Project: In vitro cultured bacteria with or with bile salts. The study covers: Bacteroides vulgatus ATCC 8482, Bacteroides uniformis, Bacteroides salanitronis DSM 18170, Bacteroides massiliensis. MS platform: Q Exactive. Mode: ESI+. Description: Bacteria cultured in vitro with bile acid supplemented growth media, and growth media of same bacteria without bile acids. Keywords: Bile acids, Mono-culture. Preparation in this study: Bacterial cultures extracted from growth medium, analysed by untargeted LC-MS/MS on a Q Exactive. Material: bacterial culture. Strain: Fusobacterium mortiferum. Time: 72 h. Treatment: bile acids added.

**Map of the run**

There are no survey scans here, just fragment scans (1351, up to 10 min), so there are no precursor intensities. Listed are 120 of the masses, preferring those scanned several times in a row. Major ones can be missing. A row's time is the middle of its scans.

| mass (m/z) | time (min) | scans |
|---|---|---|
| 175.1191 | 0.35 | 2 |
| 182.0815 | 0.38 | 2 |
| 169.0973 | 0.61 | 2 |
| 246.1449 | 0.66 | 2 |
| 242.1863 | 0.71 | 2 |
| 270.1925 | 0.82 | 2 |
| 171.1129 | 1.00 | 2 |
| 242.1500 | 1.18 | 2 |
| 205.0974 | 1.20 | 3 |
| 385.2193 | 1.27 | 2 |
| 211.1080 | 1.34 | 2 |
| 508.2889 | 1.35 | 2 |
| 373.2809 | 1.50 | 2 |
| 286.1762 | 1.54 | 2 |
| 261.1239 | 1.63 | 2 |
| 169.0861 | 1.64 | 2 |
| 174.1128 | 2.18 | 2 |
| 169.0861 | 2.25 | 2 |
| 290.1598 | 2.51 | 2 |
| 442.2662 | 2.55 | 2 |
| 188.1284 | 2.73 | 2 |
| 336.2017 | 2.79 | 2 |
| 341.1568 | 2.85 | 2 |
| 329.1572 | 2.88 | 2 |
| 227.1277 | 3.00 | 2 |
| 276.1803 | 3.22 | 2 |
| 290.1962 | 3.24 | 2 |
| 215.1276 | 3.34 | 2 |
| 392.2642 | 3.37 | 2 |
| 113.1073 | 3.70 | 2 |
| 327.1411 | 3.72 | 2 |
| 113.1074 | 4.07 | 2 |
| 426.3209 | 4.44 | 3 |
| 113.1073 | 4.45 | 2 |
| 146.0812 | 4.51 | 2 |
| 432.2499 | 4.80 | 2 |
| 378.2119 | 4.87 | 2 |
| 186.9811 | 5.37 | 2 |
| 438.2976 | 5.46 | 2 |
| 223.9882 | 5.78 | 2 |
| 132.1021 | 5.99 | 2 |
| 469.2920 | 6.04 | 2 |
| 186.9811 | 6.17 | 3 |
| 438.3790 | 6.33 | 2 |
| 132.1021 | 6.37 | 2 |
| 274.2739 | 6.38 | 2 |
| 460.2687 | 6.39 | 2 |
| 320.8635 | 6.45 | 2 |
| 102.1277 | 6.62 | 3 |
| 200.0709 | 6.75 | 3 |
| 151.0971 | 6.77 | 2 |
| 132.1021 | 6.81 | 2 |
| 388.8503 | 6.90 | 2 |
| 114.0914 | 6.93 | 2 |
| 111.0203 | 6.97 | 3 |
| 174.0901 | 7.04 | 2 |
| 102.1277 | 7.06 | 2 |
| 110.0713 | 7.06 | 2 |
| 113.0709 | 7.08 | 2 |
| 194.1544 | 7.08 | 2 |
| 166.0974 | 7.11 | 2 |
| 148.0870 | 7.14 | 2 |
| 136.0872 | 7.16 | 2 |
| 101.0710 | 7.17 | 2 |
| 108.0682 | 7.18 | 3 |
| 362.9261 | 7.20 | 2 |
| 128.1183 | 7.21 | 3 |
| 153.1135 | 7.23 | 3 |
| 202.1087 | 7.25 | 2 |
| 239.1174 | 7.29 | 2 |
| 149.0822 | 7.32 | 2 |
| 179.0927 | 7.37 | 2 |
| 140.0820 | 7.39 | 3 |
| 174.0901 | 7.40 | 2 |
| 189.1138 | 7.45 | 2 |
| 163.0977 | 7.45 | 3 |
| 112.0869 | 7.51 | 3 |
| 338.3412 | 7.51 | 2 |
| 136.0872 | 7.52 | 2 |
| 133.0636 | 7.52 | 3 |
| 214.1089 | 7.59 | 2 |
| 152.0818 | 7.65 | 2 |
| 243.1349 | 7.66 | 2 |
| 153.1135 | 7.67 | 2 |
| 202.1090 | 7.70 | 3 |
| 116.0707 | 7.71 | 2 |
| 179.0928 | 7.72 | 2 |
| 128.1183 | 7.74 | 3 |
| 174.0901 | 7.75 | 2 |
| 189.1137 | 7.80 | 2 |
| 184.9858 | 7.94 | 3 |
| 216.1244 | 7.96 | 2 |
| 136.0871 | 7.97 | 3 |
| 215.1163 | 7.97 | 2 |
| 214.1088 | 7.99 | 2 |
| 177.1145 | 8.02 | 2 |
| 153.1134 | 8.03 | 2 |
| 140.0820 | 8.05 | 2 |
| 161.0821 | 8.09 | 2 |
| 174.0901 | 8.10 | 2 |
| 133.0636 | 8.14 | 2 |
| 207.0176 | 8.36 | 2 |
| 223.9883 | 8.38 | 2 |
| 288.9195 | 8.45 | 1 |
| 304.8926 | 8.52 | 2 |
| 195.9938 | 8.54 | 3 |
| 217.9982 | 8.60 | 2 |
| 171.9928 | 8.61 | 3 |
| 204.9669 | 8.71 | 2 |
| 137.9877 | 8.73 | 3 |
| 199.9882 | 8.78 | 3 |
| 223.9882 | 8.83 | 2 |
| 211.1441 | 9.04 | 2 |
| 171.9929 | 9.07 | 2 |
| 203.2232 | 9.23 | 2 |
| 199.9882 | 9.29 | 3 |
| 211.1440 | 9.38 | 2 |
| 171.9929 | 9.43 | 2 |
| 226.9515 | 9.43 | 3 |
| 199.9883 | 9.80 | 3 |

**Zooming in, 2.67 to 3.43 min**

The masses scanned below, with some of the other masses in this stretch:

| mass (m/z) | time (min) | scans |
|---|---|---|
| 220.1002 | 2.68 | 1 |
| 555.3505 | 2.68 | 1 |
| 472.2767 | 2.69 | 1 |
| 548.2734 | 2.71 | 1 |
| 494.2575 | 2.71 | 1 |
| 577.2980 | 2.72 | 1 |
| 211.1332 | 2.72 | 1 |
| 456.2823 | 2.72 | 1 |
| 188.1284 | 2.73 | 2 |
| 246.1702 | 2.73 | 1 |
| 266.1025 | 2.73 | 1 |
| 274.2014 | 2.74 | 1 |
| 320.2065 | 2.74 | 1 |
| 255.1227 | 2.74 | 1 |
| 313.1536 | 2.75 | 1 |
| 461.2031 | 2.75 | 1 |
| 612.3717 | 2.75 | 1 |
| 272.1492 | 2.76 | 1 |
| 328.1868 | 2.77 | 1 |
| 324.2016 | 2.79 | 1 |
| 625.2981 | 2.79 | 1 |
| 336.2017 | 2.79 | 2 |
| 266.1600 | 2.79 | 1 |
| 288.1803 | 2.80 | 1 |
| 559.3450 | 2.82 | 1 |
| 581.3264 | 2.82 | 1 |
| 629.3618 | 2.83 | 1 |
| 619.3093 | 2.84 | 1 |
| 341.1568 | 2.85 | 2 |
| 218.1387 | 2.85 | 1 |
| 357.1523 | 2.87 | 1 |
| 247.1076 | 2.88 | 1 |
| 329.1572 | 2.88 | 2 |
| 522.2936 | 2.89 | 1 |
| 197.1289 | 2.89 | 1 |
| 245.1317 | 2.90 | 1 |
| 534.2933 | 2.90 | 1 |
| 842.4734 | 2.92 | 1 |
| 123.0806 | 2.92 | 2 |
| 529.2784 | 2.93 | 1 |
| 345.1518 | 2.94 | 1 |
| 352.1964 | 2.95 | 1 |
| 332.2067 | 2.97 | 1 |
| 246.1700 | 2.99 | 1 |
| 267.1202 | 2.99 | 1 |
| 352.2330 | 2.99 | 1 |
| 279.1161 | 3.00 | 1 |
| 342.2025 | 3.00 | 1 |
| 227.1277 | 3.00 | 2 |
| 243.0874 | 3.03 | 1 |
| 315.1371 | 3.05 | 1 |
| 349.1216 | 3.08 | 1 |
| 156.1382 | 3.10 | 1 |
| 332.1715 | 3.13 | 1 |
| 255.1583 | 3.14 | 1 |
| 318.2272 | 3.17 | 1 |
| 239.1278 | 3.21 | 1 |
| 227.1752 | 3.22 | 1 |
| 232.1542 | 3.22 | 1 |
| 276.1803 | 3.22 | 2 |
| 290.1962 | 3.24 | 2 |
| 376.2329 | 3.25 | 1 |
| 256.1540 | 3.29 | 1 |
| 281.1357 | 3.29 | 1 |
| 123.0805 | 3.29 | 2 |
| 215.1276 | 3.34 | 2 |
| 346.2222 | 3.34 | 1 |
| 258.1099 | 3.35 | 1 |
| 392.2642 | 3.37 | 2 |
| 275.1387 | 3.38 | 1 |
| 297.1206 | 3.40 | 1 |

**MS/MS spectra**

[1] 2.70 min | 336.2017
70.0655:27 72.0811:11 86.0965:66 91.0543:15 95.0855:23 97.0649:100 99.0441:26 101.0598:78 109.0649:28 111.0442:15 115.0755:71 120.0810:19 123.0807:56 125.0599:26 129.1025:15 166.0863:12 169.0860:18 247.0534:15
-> Ion formula C15H30NO7+; adduct and structure open. Estimated probability 0.91.
Peak assignments: 169.0860: C9H13O3+; 166.0863: C9H12NO2+; 125.0599: C7H9O2+; 123.0807: C8H11O+; 115.0755: C6H11O2+; 111.0442: C6H7O2+; 109.0649: C7H9O+; 101.0598: C5H9O2+; 99.0441: C5H7O2+; 97.0649: C6H9O+; 95.0855: C7H11+; 91.0543: C7H7+

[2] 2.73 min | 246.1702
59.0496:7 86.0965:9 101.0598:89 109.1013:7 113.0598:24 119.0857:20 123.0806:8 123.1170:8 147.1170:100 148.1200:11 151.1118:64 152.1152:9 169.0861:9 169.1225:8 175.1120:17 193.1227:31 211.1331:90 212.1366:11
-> Ion formula C12H24NO4+; adduct and structure open. Estimated probability 1.00.
Peak assignments: 211.1331: C12H19O3+ (H2O + NH3 lost); 193.1227: C12H17O2+ (2 H2O + NH3 lost); 175.1120: C12H15O+; 169.1225: C10H17O2+ (C2H7NO2 lost); 169.0861: C9H13O3+; 151.1118: C10H15O+; 147.1170: C11H15+; 123.1170: C9H15+; 123.0806: C8H11O+; 119.0857: C9H11+; 113.0598: C6H9O2+; 109.1013: C8H13+; 101.0598: C5H9O2+; 59.0496: C3H7O+

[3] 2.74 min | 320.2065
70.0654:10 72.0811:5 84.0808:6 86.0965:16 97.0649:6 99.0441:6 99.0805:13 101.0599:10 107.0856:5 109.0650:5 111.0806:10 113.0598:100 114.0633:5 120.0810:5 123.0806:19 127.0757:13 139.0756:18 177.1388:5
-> Likely formula C15H26O6 ([M+NH4]+, ion C15H30NO6+). Estimated probability 0.93.
Candidates for C15H26O6 [M+NH4]+, with the chance of each: CC1(C)OCC(C2OC(C)(C)OC2C2COC(C)(C)O2)O1 0.10; none of these 0.90
Peak assignments: 139.0756: C8H11O2+; 127.0757: C7H11O2+; 123.0806: C8H11O+; 113.0598: C6H9O2+; 111.0806: C7H11O+; 109.0650: C7H9O+; 107.0856: C8H11+; 101.0599: C5H9O2+; 99.0805: C6H11O+; 99.0441: C5H7O2+; 97.0649: C6H9O+

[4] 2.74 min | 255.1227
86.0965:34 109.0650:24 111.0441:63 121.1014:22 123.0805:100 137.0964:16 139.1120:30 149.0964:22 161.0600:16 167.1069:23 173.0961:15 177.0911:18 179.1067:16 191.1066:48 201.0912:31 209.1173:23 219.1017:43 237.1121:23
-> Mass differences fit 2 H2O to 219.1017, 3 H2O to 201.0912, CH2O2 + H2O to 191.1066, C5H8O4 to 123.0805. Fragments with one fitting formula: 149.0964 C10H13O+, 139.1120 C9H15O+, 137.0964 C9H13O+, 123.0805 C8H11O+, 121.1014 C9H13+, 111.0441 C6H7O2+, 109.0650 C7H9O+, 86.0965 C5H12N+. Commonly read as 86.0965 (leucine or isoleucine immonium), though other structures fit. Formula: undetermined. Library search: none.

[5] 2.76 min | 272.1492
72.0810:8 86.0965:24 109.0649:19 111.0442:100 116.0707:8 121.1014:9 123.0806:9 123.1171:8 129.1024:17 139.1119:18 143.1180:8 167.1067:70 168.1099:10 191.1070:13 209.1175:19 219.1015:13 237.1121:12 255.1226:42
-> Ion formula C13H22NO5+; adduct and structure open. Estimated probability 1.00.
Peak assignments: 255.1226: C13H19O5+ (NH3 lost); 237.1121: C13H17O4+ (H2O + NH3 lost); 219.1015: C13H15O3+ (2 H2O + NH3 lost); 209.1175: C12H17O3+ (CH5NO2 lost); 191.1070: C12H15O2+; 167.1067: C10H15O2+; 139.1119: C9H15O+; 123.1171: C9H15+; 123.0806: C8H11O+; 121.1014: C9H13+; 111.0442: C6H7O2+; 109.0649: C7H9O+

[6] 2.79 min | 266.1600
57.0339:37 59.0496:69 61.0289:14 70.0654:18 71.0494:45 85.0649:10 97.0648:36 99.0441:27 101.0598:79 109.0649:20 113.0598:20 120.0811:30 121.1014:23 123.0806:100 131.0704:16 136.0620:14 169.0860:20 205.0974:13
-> Ion formula C11H24NO6+; adduct and structure open. Estimated probability 0.99.
Peak assignments: 169.0860: C9H13O3+; 131.0704: C6H11O3+; 123.0806: C8H11O+; 121.1014: C9H13+; 113.0598: C6H9O2+; 109.0649: C7H9O+; 101.0598: C5H9O2+; 99.0441: C5H7O2+; 97.0648: C6H9O+; 85.0649: C5H9O+; 71.0494: C4H7O+; 61.0289: C2H5O2+; 59.0496: C3H7O+; 57.0339: C3H5O+

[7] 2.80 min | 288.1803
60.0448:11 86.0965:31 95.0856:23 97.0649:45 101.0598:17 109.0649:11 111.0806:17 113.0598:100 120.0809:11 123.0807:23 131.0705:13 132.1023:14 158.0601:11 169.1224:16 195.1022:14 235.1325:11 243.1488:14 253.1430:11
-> Ion formula C14H26NO5+; adduct and structure open. Estimated probability 0.99.
Peak assignments: 253.1430: C14H21O4+ (H2O + NH3 lost); 235.1325: C14H19O3+ (2 H2O + NH3 lost); 195.1022: C11H15O3+; 169.1224: C10H17O2+; 158.0601: C10H8NO+; 131.0705: C6H11O3+; 123.0807: C8H11O+; 113.0598: C6H9O2+; 111.0806: C7H11O+; 109.0649: C7H9O+; 101.0598: C5H9O2+; 97.0649: C6H9O+; 95.0856: C7H11+

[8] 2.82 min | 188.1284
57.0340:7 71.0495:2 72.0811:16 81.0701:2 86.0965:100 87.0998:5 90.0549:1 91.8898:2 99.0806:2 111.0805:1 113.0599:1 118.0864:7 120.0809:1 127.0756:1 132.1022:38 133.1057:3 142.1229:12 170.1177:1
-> Likely formula C9H17NO3 ([M+H]+, ion C9H18NO3+). Estimated probability 0.97. Likely class: Carboxylic acids and derivatives.
Candidates for C9H17NO3 [M+H]+, with the chance of each: 4-methyl-2-(propanoylamino)pentanoic acid, CCC(=O)NC(CC(C)C)C(=O)O 0.21; none of these 0.79
Peak assignments: 142.1229: C8H16NO+ (CH2O2 lost); 132.1022: C6H14NO2+ (C3H4O lost); 118.0864: C5H12NO2+ (C4H6O lost); 86.0965: C5H12N+; 72.0811: C4H10N+; 57.0340: C3H5O+

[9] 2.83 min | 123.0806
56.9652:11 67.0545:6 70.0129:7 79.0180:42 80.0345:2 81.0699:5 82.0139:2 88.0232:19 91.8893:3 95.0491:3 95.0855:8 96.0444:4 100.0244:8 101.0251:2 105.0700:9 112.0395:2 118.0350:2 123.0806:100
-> Likely formula C8H10O ([M+H]+, ion C8H11O+). Estimated probability 0.96.
Peak assignments: 123.0806: precursor; 105.0700: C8H9+ (H2O lost); 95.0855: C7H11+ (CO lost); 95.0491: C6H7O+ (C2H4 lost); 81.0699: C6H9+ (C2H2O lost); 79.0180: C5H3O+ (C3H8 lost); 67.0545: C5H7+ (C3H4O lost)

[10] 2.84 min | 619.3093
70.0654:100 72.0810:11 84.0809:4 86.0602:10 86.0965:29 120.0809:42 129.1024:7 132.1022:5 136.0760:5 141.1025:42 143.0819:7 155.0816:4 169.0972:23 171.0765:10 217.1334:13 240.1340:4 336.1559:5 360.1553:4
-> Likely formula C29H42N6O9 ([M+H]+, ion C29H43N6O9+). Estimated probability 0.96. Likely class: Polypeptides.
Peak assignments: 360.1553: C18H22N3O5+; 336.1559: C16H22N3O5+; 240.1340: C11H18N3O3+; 217.1334: C13H17N2O+; 171.0765: C7H11N2O3+; 169.0972: C8H13N2O2+; 155.0816: C7H11N2O2+; 143.0819: C6H11N2O2+; 141.1025: C7H13N2O+; 136.0760: C8H10NO+; 132.1022: C6H14NO2+; 129.1024: C6H13N2O+; 120.0809: C8H10N+; 86.0965: C5H12N+; 86.0602: C4H8NO+; 84.0809: C5H10N+; 72.0810: C4H10N+; 70.0654: C4H8N+

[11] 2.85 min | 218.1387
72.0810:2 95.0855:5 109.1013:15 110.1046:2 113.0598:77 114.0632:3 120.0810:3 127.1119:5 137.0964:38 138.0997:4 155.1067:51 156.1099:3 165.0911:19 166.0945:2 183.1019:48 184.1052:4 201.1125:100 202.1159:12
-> Ion formula C10H20NO4+; adduct and structure open. Estimated probability 1.00.
Peak assignments: 201.1125: C10H17O4+ (NH3 lost); 183.1019: C10H15O3+ (H2O + NH3 lost); 165.0911: C10H13O2+ (2 H2O + NH3 lost); 155.1067: C9H15O2+ (CH5NO2 lost); 137.0964: C9H13O+; 127.1119: C8H15O+ (C2H5NO3 lost); 113.0598: C6H9O2+; 109.1013: C8H13+; 95.0855: C7H11+

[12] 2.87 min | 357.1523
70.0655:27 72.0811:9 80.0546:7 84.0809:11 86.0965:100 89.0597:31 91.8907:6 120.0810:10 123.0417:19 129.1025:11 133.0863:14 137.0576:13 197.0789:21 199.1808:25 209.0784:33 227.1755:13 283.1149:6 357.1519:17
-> Fragments with one fitting formula: 133.0863 C6H13O3+, 129.1025 C6H13N2O+, 120.0810 C8H10N+, 89.0597 C4H9O2+, 86.0965 C5H12N+, 84.0809 C5H10N+, 72.0811 C4H10N+, 70.0655 C4H8N+. Commonly read as 89.0597 (polyethylene glycol unit), 86.0965 (leucine or isoleucine immonium), 70.0655 (proline immonium), though other structures fit. Ranked ion formulas (unconfirmed): C13H21N6O6+ 0.09. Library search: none.

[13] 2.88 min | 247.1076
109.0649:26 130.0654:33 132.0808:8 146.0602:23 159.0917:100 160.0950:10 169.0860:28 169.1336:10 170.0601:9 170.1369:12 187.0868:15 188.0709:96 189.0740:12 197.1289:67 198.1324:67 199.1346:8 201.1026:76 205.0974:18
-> [M+H]+ of C13H14N2O3. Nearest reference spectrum N-Acetyltryptophan, C(c1c[nH]c2ccccc12)C(NC(C)=O)C(=O)O; the fit is partial, so an isomer is as likely. Belongs to Organic acids and derivatives > Carboxylic acids and derivatives.
Peak assignments: 205.0974: C11H13N2O2+ (C2H2O lost); 201.1026: C12H13N2O+ (CH2O2 lost); 188.0709: C11H10NO2+ (C2H5NO lost); 187.0868: C11H11N2O+ (C2H4O2 lost); 170.0601: C11H8NO+ (C2H7NO2 lost); 159.0917: C10H11N2+ (C3H4O3 lost); 146.0602: C9H8NO+; 132.0808: C9H10N+; 130.0654: C9H8N+

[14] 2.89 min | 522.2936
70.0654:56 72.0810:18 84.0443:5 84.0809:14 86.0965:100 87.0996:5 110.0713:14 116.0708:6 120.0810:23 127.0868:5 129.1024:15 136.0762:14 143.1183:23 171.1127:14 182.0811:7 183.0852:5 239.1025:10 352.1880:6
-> Likely formula C25H39N5O7 ([M+H]+, ion C25H40N5O7+). Estimated probability 0.88. Likely class: Polypeptides. This scan alone may not settle the call.
Peak assignments: 352.1880: C17H26N3O5+; 239.1025: C11H15N2O4+; 182.0811: C9H12NO3+; 171.1127: C8H15N2O2+; 143.1183: C7H15N2O+; 136.0762: C8H10NO+; 129.1024: C6H13N2O+; 127.0868: C6H11N2O+; 120.0810: C8H10N+; 116.0708: C5H10NO2+; 110.0713: C5H8N3+; 86.0965: C5H12N+; 84.0809: C5H10N+; 84.0443: C4H6NO+; 72.0810: C4H10N+; 70.0654: C4H8N+

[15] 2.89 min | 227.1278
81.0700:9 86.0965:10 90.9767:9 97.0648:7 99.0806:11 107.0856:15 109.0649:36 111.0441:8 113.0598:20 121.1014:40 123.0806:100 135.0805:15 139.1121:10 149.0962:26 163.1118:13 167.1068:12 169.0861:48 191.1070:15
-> Precursor ion composition C12H19O4+; no structure assigned.
Peak assignments: 191.1070: C12H15O2+ (2 H2O lost); 169.0861: C9H13O3+ (C3H6O lost); 167.1068: C10H15O2+ (C2H4O2 lost); 163.1118: C11H15O+ (CH2O2 + H2O lost); 149.0962: C10H13O+ (C2H6O3 lost); 139.1121: C9H15O+ (C3H4O3 lost); 135.0805: C9H11O+ (C3H8O3 lost); 123.0806: C8H11O+; 121.1014: C9H13+; 113.0598: C6H9O2+; 111.0441: C6H7O2+; 109.0649: C7H9O+; 107.0856: C8H11+; 99.0806: C6H11O+; 97.0648: C6H9O+; 81.0700: C6H9+

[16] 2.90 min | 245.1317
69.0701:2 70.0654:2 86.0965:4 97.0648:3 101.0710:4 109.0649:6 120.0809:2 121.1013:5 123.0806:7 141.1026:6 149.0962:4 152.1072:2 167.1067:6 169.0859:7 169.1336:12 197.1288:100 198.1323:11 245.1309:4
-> Likely formula C11H20N2O2S ([M+H]+, ion C11H21N2O2S+). Estimated probability 0.98. Likely class: Carboximidic acids and derivatives.
Candidates for C11H20N2O2S [M+H]+, with the chance of each: cyclo(L-leucyl-methionyl), CSCCC1NC(=O)C(CC(C)C)NC1=O 0.10; 3-butan-2-yl-6-(2-methylsulfanylethyl)piperazine-2,5-dione, CCC(C)C1NC(=O)C(CCSC)NC1=O (in silico) 0.04; none of these 0.86
Peak assignments: 245.1309: precursor; 197.1288: C10H17N2O2+ (CH4S lost); 169.1336: C9H17N2O+ (C2H4OS lost); 167.1067: C10H15O2+ (CH6N2S lost); 141.1026: C7H13N2O+; 123.0806: C8H11O+; 121.1013: C9H13+; 109.0649: C7H9O+; 101.0710: C4H9N2O+; 86.0965: C5H12N+

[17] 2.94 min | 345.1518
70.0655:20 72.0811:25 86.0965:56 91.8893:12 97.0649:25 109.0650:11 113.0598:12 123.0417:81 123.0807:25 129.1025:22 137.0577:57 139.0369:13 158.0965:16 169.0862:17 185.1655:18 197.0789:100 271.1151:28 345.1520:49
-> Fragments with one fitting formula: 158.0965 C11H12N+, 129.1025 C6H13N2O+, 123.0807 C8H11O+, 113.0598 C6H9O2+, 109.0650 C7H9O+, 97.0649 C6H9O+, 86.0965 C5H12N+, 72.0811 C4H10N+, 70.0655 C4H8N+. Commonly read as 86.0965 (leucine or isoleucine immonium), 70.0655 (proline immonium), though other structures fit. Formula: undetermined. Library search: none.

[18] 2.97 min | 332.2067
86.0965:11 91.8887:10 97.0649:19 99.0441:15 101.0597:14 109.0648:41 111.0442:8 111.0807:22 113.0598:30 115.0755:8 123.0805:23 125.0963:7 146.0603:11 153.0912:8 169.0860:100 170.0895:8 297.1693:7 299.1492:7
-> Likely formula C16H26O6 ([M+NH4]+, ion C16H30NO6+). Estimated probability 0.88.
Peak assignments: 297.1693: C16H25O5+ (H2O + NH3 lost); 169.0860: C9H13O3+; 153.0912: C9H13O2+; 125.0963: C8H13O+; 123.0805: C8H11O+; 115.0755: C6H11O2+; 113.0598: C6H9O2+; 111.0807: C7H11O+; 111.0442: C6H7O2+; 109.0648: C7H9O+; 101.0597: C5H9O2+; 99.0441: C5H7O2+; 97.0649: C6H9O+

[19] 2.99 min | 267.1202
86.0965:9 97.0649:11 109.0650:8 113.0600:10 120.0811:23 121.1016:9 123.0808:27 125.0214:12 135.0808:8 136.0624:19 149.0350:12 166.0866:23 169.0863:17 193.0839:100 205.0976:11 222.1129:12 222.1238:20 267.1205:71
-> Fragments with one fitting formula: 123.0808 C8H11O+, 121.1016 C9H13+, 120.0811 C8H10N+, 113.0600 C6H9O2+, 109.0650 C7H9O+, 97.0649 C6H9O+, 86.0965 C5H12N+. Commonly read as 120.0811 (phenylalanine immonium), though other structures fit. Formula: undetermined. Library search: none.

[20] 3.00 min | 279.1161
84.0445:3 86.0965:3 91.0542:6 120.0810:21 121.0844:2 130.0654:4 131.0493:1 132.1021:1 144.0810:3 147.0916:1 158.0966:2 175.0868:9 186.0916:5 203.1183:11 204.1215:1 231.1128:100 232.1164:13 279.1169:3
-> Likely formula C14H18N2O2S ([M+H]+, ion C14H19N2O2S+). Estimated probability 1.00. Likely class: Carboxylic acids and derivatives.
Candidates for C14H18N2O2S [M+H]+, with the chance of each: 3-benzyl-6-(2-methylsulfanylethyl)piperazine-2,5-dione, CSCCC1NC(=O)C(Cc2ccccc2)NC1=O (in silico) 0.16; none of these 0.84
Peak assignments: 279.1169: precursor; 231.1128: C13H15N2O2+ (CH4S lost); 203.1183: C12H15N2O+ (C2H4OS lost); 186.0916: C12H12NO+ (C2H7NOS lost); 175.0868: C10H11N2O+; 120.0810: C8H10N+; 91.0542: C7H7+

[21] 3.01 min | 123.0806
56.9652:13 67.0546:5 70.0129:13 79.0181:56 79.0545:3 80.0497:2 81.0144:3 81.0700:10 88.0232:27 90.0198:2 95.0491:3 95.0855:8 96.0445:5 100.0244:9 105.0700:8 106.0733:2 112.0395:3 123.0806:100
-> Likely formula C8H10O ([M+H]+, ion C8H11O+). Estimated probability 0.97.
Peak assignments: 123.0806: precursor; 105.0700: C8H9+ (H2O lost); 95.0855: C7H11+ (CO lost); 95.0491: C6H7O+ (C2H4 lost); 81.0700: C6H9+ (C2H2O lost); 79.0545: C6H7+ (C2H4O lost); 79.0181: C5H3O+ (C3H8 lost); 67.0546: C5H7+ (C3H4O lost)

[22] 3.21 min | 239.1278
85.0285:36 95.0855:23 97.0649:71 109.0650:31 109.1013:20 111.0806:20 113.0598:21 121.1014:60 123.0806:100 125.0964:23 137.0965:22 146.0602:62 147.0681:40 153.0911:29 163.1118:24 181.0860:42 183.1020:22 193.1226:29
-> Ion formula C13H19O4+; adduct and structure open. Another ion of the same compound would help confirm this. Estimated probability 0.93.
Peak assignments: 193.1226: C12H17O2+ (CH2O2 lost); 183.1020: C10H15O3+ (C3H4O lost); 181.0860: C10H13O3+ (C3H6O lost); 163.1118: C11H15O+ (C2H4O3 lost); 153.0911: C9H13O2+ (C4H6O2 lost); 137.0965: C9H13O+; 125.0964: C8H13O+; 123.0806: C8H11O+; 121.1014: C9H13+; 113.0598: C6H9O2+; 111.0806: C7H11O+; 109.1013: C8H13+; 109.0650: C7H9O+; 97.0649: C6H9O+; 95.0855: C7H11+; 85.0285: C4H5O2+

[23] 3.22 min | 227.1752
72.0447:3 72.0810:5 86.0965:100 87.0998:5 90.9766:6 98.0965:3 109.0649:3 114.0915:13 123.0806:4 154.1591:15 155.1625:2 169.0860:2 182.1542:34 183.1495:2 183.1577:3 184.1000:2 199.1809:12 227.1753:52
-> Ion formula C12H23N2O2+; adduct and structure open. Estimated probability 1.00. Likely class: Carboxylic acids and derivatives.
Peak assignments: 227.1753: precursor; 199.1809: C11H23N2O+ (CO lost); 182.1542: C11H20NO+ (CH3NO lost); 154.1591: C10H20N+ (C2H3NO2 lost); 114.0915: C6H12NO+; 86.0965: C5H12N+; 72.0810: C4H10N+

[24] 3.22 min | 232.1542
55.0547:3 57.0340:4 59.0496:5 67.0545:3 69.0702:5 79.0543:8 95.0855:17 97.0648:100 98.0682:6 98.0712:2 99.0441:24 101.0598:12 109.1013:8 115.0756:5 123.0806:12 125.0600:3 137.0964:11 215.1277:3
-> Ion formula C11H22NO4+; adduct and structure open. Estimated probability 1.00.
Peak assignments: 137.0964: C9H13O+; 123.0806: C8H11O+; 115.0756: C6H11O2+; 109.1013: C8H13+; 101.0598: C5H9O2+; 99.0441: C5H7O2+; 97.0648: C6H9O+; 95.0855: C7H11+; 79.0543: C6H7+; 69.0702: C5H9+; 59.0496: C3H7O+

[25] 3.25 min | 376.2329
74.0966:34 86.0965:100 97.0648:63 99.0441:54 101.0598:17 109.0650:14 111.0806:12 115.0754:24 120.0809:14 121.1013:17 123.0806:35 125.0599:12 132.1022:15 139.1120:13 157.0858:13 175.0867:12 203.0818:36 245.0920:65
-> Ion formula C18H34NO7+; adduct and structure open. This scan alone may not settle the call. Estimated probability 0.97.
Peak assignments: 157.0858: C8H13O3+; 139.1120: C9H15O+; 125.0599: C7H9O2+; 123.0806: C8H11O+; 121.1013: C9H13+; 115.0754: C6H11O2+; 111.0806: C7H11O+; 109.0650: C7H9O+; 101.0598: C5H9O2+; 99.0441: C5H7O2+; 97.0648: C6H9O+

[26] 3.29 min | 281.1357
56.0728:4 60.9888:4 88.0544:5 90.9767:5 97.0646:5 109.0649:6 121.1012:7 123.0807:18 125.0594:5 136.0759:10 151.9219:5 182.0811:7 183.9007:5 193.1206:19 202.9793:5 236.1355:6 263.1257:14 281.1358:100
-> Best ion formula, uncertain: C13H22NaO5+. This scan alone may not settle the call. Estimated probability 0.71.
Peak assignments: 281.1358: precursor; 263.1257: C13H20NaO4+ (H2O lost); 193.1206: C10H18NaO2+ (C3H4O3 lost); 125.0594: C7H9O2+; 123.0807: C8H11O+; 121.1012: C9H13+; 109.0649: C7H9O+; 97.0646: C6H9O+

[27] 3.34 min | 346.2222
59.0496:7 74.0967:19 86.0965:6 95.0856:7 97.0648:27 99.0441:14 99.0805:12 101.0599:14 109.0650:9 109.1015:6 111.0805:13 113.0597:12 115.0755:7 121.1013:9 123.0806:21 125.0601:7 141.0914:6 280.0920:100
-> Best ion formula, uncertain: C17H32NO6+. Estimated probability 0.55.
Peak assignments: 141.0914: C8H13O2+; 125.0601: C7H9O2+; 123.0806: C8H11O+; 121.1013: C9H13+; 115.0755: C6H11O2+; 113.0597: C6H9O2+; 111.0805: C7H11O+; 109.1015: C8H13+; 109.0650: C7H9O+; 101.0599: C5H9O2+; 99.0805: C6H11O+; 99.0441: C5H7O2+; 97.0648: C6H9O+; 95.0856: C7H11+; 86.0965: C5H12N+; 74.0967: C4H12N+; 59.0496: C3H7O+

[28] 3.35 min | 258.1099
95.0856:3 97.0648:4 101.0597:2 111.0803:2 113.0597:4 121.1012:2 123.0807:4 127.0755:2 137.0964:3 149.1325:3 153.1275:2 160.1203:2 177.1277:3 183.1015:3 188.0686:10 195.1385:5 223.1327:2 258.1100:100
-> Best ion formula, uncertain: C13H17NNaO3+. Estimated probability 0.55.
Peak assignments: 258.1100: precursor; 188.0686: C9H11NNaO2+ (C4H6O lost); 183.1015: C10H15O3+ (C3H2NNa lost); 177.1277: C12H17O+ (CNNaO2 lost); 153.1275: C10H17O+; 149.1325: C11H17+; 137.0964: C9H13O+; 127.0755: C7H11O2+; 123.0807: C8H11O+; 121.1012: C9H13+; 113.0597: C6H9O2+; 111.0803: C7H11O+; 101.0597: C5H9O2+; 97.0648: C6H9O+; 95.0856: C7H11+

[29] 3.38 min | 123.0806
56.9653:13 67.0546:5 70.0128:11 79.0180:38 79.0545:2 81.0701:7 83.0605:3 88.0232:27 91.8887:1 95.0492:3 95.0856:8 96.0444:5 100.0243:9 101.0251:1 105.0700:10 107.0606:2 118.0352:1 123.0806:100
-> Likely formula C8H10O ([M+H]+, ion C8H11O+). Estimated probability 0.98.
Peak assignments: 123.0806: precursor; 105.0700: C8H9+ (H2O lost); 95.0856: C7H11+ (CO lost); 95.0492: C6H7O+ (C2H4 lost); 81.0701: C6H9+ (C2H2O lost); 79.0545: C6H7+ (C2H4O lost); 79.0180: C5H3O+ (C3H8 lost); 67.0546: C5H7+ (C3H4O lost)

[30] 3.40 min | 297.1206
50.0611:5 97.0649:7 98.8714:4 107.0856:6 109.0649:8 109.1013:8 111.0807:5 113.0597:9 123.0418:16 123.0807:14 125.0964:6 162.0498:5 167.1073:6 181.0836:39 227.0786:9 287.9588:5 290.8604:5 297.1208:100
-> Best ion formula, uncertain: C15H18N2NaO3+. Estimated probability 0.65.
Peak assignments: 297.1208: precursor; 227.0786: C11H12N2NaO2+ (C4H6O lost); 181.0836: C8H14NaO3+; 167.1073: C10H15O2+; 125.0964: C8H13O+; 123.0807: C8H11O+; 123.0418: C5H8NaO2+; 113.0597: C6H9O2+; 111.0807: C7H11O+; 109.1013: C8H13+; 109.0649: C7H9O+; 107.0856: C8H11+; 97.0649: C6H9O+

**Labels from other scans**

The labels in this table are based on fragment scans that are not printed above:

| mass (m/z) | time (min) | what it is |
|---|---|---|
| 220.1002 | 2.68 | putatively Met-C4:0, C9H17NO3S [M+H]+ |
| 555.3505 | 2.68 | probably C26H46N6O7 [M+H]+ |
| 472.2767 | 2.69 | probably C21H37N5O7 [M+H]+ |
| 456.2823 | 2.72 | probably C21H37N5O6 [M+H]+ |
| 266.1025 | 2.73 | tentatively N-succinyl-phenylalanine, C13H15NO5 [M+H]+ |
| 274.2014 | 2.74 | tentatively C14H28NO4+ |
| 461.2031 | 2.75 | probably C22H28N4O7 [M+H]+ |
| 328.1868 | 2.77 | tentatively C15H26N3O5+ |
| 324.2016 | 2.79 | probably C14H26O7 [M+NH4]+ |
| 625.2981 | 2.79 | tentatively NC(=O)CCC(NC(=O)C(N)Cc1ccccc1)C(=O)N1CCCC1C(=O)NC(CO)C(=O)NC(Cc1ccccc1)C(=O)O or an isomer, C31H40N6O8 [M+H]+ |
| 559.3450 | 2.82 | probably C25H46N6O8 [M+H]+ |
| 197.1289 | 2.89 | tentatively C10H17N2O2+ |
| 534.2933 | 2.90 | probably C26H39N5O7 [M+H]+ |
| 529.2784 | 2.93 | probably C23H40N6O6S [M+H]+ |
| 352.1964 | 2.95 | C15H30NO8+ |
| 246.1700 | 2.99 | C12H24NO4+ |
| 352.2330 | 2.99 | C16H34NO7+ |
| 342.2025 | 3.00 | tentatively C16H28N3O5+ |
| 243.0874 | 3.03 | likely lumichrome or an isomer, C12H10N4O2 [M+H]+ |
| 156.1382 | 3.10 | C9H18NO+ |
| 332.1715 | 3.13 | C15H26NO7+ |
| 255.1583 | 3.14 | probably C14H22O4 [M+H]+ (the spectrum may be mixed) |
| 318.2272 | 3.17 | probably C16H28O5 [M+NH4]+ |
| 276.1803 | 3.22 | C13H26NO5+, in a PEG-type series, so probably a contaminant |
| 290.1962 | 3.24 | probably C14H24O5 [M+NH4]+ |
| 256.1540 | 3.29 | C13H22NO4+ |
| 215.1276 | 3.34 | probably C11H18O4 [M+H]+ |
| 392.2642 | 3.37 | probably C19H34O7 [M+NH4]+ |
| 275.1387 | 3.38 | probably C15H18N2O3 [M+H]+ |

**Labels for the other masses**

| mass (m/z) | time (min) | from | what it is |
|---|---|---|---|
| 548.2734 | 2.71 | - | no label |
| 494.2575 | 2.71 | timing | probably [M+Na]+ of the molecule that gives 472.2767 (C21H37N5O7) |
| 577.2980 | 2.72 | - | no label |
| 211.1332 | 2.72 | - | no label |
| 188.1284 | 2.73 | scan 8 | probably C9H17NO3 [M+H]+ |
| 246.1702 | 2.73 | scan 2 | C12H24NO4+ |
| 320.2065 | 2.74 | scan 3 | probably C15H26O6 [M+NH4]+ |
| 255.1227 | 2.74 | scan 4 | no label |
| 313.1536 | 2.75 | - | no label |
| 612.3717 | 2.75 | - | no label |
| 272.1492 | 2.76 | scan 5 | C13H22NO5+ |
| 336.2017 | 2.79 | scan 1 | C15H30NO7+ |
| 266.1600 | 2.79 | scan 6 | C11H24NO6+ |
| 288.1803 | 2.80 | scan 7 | C14H26NO5+ |
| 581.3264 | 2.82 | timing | probably [M+Na]+ of the molecule that gives 559.3450 (C25H46N6O8) |
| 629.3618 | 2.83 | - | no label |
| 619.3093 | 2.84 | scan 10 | probably C29H42N6O9 [M+H]+ |
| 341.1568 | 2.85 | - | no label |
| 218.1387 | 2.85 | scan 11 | C10H20NO4+ |
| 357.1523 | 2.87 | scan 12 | no label |
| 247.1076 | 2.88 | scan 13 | tentatively N-Acetyltryptophan or an isomer, C13H14N2O3 [M+H]+ |
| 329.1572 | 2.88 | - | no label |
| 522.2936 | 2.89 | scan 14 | probably C25H39N5O7 [M+H]+ |
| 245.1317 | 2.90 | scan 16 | probably C11H20N2O2S [M+H]+ |
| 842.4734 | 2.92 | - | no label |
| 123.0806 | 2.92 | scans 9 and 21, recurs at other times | probably C8H10O [M+H]+ (perhaps background, or a peak's tail) |
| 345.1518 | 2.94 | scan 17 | no label |
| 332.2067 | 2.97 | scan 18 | probably C16H26O6 [M+NH4]+ |
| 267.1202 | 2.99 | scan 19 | no label |
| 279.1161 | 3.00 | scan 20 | probably C14H18N2O2S [M+H]+ |
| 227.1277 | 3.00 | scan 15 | C12H19O4+ |
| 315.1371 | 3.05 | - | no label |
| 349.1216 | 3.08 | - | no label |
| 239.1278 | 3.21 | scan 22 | probably C13H19O4+ |
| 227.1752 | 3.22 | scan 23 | C12H23N2O2+ |
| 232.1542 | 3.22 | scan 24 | C11H22NO4+, in a PEG-type series, so probably a contaminant |
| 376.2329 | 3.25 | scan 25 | probably C18H34NO7+ |
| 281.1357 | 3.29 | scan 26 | tentatively C13H22NaO5+ |
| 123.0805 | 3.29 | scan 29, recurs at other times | probably C8H10O [M+H]+ (perhaps background, or a peak's tail) |
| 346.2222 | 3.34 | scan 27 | tentatively C17H32NO6+ |
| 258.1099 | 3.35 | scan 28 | tentatively C13H17NNaO3+ |
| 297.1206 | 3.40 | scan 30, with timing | probably [M+Na]+ of the molecule that gives 275.1387 (C15H18N2O3) |

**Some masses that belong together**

- At 2.69 min, 2 masses probably come from one molecule, C21H37N5O7: 472.2767 [M+H]+ and 494.2575 [M+Na]+.
- At 2.82 min, 2 masses probably come from one molecule, C25H46N6O8: 559.3450 [M+H]+ and 581.3264 [M+Na]+.
- At 3.38 min, 2 masses probably come from one molecule, C15H18N2O3: 275.1387 [M+H]+ and 297.1206 [M+Na]+.